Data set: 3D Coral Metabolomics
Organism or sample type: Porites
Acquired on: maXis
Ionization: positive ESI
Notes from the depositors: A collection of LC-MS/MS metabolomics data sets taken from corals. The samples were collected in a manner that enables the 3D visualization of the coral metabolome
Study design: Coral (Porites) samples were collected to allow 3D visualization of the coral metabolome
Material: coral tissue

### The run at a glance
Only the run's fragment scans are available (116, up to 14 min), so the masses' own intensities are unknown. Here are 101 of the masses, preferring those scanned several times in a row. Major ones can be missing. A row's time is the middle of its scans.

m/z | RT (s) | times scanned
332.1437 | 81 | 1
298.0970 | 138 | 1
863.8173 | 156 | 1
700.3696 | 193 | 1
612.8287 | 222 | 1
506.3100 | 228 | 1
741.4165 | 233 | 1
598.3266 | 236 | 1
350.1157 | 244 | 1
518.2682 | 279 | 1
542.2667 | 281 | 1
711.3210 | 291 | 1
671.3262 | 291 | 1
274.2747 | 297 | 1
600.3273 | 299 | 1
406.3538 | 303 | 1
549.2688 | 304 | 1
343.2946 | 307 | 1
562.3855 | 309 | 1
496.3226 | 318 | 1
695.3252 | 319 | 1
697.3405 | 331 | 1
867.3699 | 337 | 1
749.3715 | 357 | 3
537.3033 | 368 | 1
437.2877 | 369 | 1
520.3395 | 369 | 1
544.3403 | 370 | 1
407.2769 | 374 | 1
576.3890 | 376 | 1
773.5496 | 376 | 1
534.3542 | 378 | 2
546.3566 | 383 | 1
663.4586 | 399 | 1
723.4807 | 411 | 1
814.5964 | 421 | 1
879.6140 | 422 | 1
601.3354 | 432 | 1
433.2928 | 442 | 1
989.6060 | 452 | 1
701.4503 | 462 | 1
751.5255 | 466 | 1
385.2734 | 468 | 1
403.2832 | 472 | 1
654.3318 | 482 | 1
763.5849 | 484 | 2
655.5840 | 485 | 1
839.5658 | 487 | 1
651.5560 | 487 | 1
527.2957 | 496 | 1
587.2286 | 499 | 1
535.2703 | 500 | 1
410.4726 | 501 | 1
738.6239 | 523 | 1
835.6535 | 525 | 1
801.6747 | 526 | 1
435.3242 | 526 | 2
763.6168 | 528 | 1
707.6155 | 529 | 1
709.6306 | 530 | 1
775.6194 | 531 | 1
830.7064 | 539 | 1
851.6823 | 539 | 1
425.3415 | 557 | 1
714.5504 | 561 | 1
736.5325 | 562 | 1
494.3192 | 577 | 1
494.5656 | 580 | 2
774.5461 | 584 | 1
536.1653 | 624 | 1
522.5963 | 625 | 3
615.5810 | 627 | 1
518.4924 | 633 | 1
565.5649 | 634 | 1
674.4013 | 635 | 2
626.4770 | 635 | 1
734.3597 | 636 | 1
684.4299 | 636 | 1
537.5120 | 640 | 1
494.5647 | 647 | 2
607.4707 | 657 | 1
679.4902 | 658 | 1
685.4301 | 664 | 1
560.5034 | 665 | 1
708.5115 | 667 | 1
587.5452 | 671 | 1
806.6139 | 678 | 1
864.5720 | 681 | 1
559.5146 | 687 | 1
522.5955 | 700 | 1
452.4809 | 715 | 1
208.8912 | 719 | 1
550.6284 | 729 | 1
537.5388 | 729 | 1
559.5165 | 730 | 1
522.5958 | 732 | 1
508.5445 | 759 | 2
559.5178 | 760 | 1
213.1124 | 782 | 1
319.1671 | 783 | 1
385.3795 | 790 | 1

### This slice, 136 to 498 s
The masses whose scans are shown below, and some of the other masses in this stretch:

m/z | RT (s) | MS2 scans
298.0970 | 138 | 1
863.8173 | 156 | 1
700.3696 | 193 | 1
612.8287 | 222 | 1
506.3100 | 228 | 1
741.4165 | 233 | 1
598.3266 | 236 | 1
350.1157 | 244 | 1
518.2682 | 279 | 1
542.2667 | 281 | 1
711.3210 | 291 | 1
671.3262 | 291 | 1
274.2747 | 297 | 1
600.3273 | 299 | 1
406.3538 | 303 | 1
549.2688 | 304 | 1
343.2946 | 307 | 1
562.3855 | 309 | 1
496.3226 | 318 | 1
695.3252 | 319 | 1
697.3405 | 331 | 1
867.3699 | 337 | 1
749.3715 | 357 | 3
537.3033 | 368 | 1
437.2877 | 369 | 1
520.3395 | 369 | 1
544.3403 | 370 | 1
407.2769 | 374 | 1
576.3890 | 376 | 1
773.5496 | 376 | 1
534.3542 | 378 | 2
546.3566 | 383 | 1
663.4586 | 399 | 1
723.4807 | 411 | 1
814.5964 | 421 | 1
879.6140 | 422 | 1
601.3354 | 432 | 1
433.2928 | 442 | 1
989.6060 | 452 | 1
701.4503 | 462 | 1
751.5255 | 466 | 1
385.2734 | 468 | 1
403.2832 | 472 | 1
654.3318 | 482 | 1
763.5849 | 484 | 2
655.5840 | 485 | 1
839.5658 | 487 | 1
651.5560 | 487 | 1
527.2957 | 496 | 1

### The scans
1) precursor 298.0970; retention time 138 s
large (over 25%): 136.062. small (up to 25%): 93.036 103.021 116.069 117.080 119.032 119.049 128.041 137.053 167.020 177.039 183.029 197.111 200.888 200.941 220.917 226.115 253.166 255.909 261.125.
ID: Ion C11H16N5O3S+, likely [M+H]+ of C11H15N5O3S; structure open. Estimated probability 0.76.
Annotated peaks:
  93.036 C3H9OS+
  103.021 C4H7OS+ (loss of C7H9N5O2)
  119.049 C8H7O+ (loss of C3H9N5O2S)
  136.062 C5H6N5+ (loss of C6H10O3S)
  167.020 C5H3N4O3+ (loss of C6H13NS)
Structure candidates for C11H15N5O3S [M+H]+, most likely first:
  CSC1C(O)C(CO)OC1n1cnc2c(N)ncnc21, p=0.05
  5'-methylthioadenosine, CSCC1OC(n2cnc3c(N)ncnc32)C(O)C1O, p=0.04
  CC1(n2cnc3c(N)ncnc32)OC(CO)C(O)C1S, p=0.03
  not listed, p=0.88

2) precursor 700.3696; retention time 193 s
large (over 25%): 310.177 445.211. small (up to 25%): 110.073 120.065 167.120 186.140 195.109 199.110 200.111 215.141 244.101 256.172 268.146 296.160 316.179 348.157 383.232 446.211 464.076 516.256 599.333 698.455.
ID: Ranked ion formulas (unconfirmed): C42H49F3N3O3+ 0.84. If right, neutral C42H48F3N3O3, [M+H]+. If C42H49F3N3O3+: assigned product ions: 599.333 C39H45F2O3+, 516.256 C35H34NO3+, 310.177 C18H23F3N+, 215.141 C10H19N2O3+, 200.111 C7H16F2NO3+, 195.109 C8H14F3N2+, 186.140 C9H17FN3+, 167.120 C6H16FN2O2+, 120.065 C4H10NO3+. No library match.

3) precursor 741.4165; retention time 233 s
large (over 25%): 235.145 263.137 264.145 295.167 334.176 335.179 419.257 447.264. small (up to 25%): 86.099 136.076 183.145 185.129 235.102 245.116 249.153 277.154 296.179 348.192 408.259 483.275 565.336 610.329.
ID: Formula: undetermined. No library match.

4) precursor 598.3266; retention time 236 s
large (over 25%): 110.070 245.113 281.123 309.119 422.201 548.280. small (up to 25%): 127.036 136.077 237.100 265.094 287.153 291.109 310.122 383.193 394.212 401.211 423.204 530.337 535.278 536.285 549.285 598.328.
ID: Low-mass fragments fit 136.077 C8H10NO+. Formula: undetermined. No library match.

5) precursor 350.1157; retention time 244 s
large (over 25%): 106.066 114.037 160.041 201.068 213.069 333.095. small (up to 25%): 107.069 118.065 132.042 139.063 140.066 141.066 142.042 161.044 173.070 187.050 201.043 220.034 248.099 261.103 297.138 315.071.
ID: Tentatively Ampicillin, CC1(C)SC2C(NC(=O)C(N)c3ccccc3)C(=O)N2C1C(=O)O or a related isomer (C16H19N3O4S, [M+H]+). Estimated probability 0.56.
Annotated peaks:
  106.066 C7H8N+
  107.069 C4H11O3+
  114.037 C5H8NS+
  118.065 C8H8N+
  141.066 C6H9N2O2+
  142.042 C5H8N3S+
  160.041 C6H10NO2S+ (loss of C10H10N2O2)
  173.070 C10H9N2O+ (loss of C6H11NO3S)
  187.050 C10H7N2O2+ (loss of C6H13NO2S)
  201.068 C8H13N2O2S+ (loss of C8H7NO2)
  213.069 C9H13N2O2S+ (loss of C7H7NO2)
  220.034 C9H6N3O4+ (loss of C7H14S)

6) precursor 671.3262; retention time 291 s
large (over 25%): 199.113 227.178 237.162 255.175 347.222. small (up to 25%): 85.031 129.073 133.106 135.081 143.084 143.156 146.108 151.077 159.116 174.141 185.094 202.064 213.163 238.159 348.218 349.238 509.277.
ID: Tentative composition C33H51O14+. Estimated probability 0.76.
Annotated peaks:
  135.081 C9H11O+
  143.084 C11H11+
  159.116 C12H15+
  199.113 C14H15O+
  213.163 C16H21+
  227.178 C17H23+
  237.162 C18H21+
  255.175 C18H23O+
  347.222 C21H31O4+
  349.238 C21H33O4+
  509.277 C27H41O9+ (loss of C6H10O5)

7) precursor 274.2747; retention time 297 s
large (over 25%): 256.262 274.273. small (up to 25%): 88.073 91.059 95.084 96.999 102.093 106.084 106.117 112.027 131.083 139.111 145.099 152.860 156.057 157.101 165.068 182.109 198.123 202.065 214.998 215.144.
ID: Tentative composition C16H36NO2+. Much of the strong signal is not assigned to this ion.

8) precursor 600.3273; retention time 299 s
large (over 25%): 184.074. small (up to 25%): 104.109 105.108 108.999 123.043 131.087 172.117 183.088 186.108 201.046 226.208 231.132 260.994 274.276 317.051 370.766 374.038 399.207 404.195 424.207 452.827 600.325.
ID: Tentative composition C30H51NO9P+. Estimated probability 0.58. Class: Glycerophospholipids.
Annotated peaks:
  123.043 C7H7O2+
  274.276 C16H36NO2+
  424.207 C18H35NO8P+ (loss of C12H16O)
  600.325 precursor

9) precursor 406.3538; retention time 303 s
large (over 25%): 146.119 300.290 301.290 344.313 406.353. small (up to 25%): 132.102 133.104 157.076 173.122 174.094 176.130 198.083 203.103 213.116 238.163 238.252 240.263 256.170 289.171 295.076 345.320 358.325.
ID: Tentative composition C22H48NO5+. A better scan would help confirm this. Much of the strong signal is not assigned to this ion.

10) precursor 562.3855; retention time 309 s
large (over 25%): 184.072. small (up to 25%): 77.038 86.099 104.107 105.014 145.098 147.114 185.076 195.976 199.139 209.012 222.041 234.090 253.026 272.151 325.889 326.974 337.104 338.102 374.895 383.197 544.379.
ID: Fragments are those of a lysophosphatidylcholine. Mass fits LPC 21:2, C29H56NO7P, as [M+H]+.
Annotated peaks:
  77.038 C6H5+
  104.107 C5H14NO+
  184.072 C5H15NO4P+
  544.379 C29H55NO6P+ (loss of H2O)

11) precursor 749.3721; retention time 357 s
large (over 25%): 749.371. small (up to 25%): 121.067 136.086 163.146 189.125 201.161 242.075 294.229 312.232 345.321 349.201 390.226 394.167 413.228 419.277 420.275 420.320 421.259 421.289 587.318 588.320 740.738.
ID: Mass differences fit C6H10O5 to 587.318. Formula: undetermined. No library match.

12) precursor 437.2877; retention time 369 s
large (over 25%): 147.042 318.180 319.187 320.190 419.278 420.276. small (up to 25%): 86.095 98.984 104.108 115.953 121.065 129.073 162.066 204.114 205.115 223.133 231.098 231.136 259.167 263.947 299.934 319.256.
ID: Mass differences fit H2O to 419.278. Low-mass fragments fit 104.108 C5H14NO+, 86.095 C5H12N+. Formula: undetermined. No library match.

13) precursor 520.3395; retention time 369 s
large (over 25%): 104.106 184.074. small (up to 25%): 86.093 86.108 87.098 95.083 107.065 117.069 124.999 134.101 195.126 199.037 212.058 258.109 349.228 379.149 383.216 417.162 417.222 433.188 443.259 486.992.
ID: [M+H]+ of LPC 18:2, C26H50NO7P (rule-based lipid annotation).
Annotated peaks:
  104.106 C5H14NO+
  117.069 C9H9+
  124.999 C2H6O4P+
  184.074 C5H15NO4P+
  199.037 C5H12O6P+
  258.109 C8H21NO6P+
  383.216 C17H36O7P+ (loss of C9H15N)
  443.259 C23H40O6P+

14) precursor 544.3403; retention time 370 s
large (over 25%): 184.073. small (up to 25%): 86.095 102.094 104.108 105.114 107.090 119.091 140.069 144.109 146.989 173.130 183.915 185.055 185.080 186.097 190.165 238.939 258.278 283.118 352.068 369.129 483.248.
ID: Fragments are those of a lysophosphatidylcholine. Mass fits LPC 20:4, C28H50NO7P, as [M+H]+. The chain is known only by its carbons and double bonds.
Annotated peaks:
  86.095 C5H12N+
  104.108 C5H14NO+
  184.073 C5H15NO4P+
  185.080 C9H13O4+
  258.278 C16H36NO+

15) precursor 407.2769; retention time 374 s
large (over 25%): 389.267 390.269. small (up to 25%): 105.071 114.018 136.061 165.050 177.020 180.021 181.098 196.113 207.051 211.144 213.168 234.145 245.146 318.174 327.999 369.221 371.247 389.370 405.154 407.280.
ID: Mass differences fit H2O to 389.267. Low-mass fragments fit 114.018 C4H4NO3+. Formula: undetermined. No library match.

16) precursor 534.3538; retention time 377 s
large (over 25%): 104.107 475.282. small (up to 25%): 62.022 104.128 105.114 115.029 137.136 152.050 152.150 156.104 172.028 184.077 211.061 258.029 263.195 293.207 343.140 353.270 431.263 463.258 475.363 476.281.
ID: A weak lead: LPC 19:2, C27H52NO7P, [M+H]+. This spectrum alone may not be enough to confirm it. Estimated probability 0.50.
Annotated peaks:
  104.107 C5H14NO+
  152.050 C11H6N+
  184.077 C12H10NO+
  353.270 C21H37O4+ (loss of C6H16NO3P)
  475.282 C24H44O7P+ (loss of C3H9N)

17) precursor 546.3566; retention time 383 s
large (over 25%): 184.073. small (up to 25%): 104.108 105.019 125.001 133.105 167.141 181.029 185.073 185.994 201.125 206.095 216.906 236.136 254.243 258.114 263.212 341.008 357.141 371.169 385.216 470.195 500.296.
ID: lysophosphatidylcholine; LPC 20:3; C28H52NO7P; [M+H]+.
Annotated peaks:
  104.108 C5H14NO+
  105.019 C3H5O4+
  184.073 C5H15NO4P+
  185.994 C6H5NO4P+
  206.095 C8H17NO3P+
  258.114 C15H16NO3+
  385.216 C20H34O5P+ (loss of C8H19NO2)

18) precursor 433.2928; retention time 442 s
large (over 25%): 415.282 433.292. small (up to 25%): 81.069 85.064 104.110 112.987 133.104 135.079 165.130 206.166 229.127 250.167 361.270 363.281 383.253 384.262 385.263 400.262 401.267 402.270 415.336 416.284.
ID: Mass differences fit H2O to 415.282, CH4O to 401.267. Formula: undetermined. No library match.

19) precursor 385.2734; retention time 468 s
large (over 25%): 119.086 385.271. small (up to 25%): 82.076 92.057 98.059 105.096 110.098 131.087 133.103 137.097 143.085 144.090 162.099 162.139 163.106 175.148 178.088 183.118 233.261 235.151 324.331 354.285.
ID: Tentative composition C25H37O3+. Much of the strong signal is not assigned to this ion.

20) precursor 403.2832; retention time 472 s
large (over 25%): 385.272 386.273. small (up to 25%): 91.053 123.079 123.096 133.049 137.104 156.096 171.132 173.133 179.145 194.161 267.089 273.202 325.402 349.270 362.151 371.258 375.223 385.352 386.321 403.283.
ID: Tentative composition C25H39O4+.

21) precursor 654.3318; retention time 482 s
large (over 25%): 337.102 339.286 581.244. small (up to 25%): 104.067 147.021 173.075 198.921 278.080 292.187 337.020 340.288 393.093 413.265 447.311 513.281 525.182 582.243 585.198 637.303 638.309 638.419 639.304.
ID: Tentative composition C33H54NO8P2+. This spectrum alone may not be enough to confirm it.

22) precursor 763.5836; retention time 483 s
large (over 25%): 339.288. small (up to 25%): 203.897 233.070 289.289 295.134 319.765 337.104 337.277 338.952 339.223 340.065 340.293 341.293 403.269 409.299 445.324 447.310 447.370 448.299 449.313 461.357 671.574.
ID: Tentative composition C42H84O9P+.
Annotated peaks:
  339.288 C21H39O3+

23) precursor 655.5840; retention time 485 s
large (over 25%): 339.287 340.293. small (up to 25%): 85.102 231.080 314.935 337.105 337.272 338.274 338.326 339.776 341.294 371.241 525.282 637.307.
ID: Composition C38H80NaO6+; not identified further. Estimated probability 0.91.

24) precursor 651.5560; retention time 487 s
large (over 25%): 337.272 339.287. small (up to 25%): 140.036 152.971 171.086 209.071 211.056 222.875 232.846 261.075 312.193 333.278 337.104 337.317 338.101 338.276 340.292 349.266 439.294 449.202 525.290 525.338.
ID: Composition C38H76NaO6+; not identified further. A better scan would help confirm this. Estimated probability 0.91.

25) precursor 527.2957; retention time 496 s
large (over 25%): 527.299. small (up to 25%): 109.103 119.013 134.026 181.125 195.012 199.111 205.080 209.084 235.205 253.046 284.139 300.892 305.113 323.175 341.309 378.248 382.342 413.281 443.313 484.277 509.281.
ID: Formula: undetermined. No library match.

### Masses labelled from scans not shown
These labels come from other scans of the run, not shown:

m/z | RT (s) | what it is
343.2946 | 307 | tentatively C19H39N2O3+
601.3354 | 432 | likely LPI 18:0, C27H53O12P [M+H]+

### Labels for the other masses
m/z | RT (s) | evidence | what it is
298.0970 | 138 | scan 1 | probably C11H15N5O3S [M+H]+
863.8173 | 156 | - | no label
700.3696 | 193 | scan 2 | no label
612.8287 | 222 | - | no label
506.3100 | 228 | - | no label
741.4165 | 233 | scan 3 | no label
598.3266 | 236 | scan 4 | no label
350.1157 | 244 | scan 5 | tentatively Ampicillin or an isomer, C16H19N3O4S [M+H]+
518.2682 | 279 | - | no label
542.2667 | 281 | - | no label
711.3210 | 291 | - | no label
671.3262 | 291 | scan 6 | tentatively C33H51O14+
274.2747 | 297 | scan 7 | tentatively C16H36NO2+ (the spectrum may be mixed)
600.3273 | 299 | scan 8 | tentatively C30H51NO9P+
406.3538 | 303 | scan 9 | tentatively C22H48NO5+ (the spectrum may be mixed)
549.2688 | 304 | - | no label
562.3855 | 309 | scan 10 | LPC 21:2, C29H56NO7P [M+H]+
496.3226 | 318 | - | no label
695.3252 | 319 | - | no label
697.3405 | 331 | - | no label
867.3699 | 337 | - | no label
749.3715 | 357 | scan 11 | no label
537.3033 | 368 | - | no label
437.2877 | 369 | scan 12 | no label
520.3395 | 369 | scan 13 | LPC 18:2, C26H50NO7P [M+H]+
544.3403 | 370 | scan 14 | LPC 20:4, C28H50NO7P [M+H]+
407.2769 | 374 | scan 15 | no label
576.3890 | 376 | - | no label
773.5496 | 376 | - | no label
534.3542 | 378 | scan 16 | tentatively LPC 19:2, C27H52NO7P [M+H]+
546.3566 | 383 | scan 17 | LPC 20:3, C28H52NO7P [M+H]+
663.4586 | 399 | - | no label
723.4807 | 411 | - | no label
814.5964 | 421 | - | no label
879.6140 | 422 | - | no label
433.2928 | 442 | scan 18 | no label
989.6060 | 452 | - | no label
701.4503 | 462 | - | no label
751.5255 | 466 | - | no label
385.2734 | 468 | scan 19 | tentatively C25H37O3+ (the spectrum may be mixed)
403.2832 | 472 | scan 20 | tentatively C25H39O4+
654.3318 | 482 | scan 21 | tentatively C33H54NO8P2+
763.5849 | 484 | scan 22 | tentatively C42H84O9P+
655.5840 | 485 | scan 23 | C38H80NaO6+
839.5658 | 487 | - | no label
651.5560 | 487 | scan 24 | probably C38H76NaO6+
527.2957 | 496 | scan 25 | no label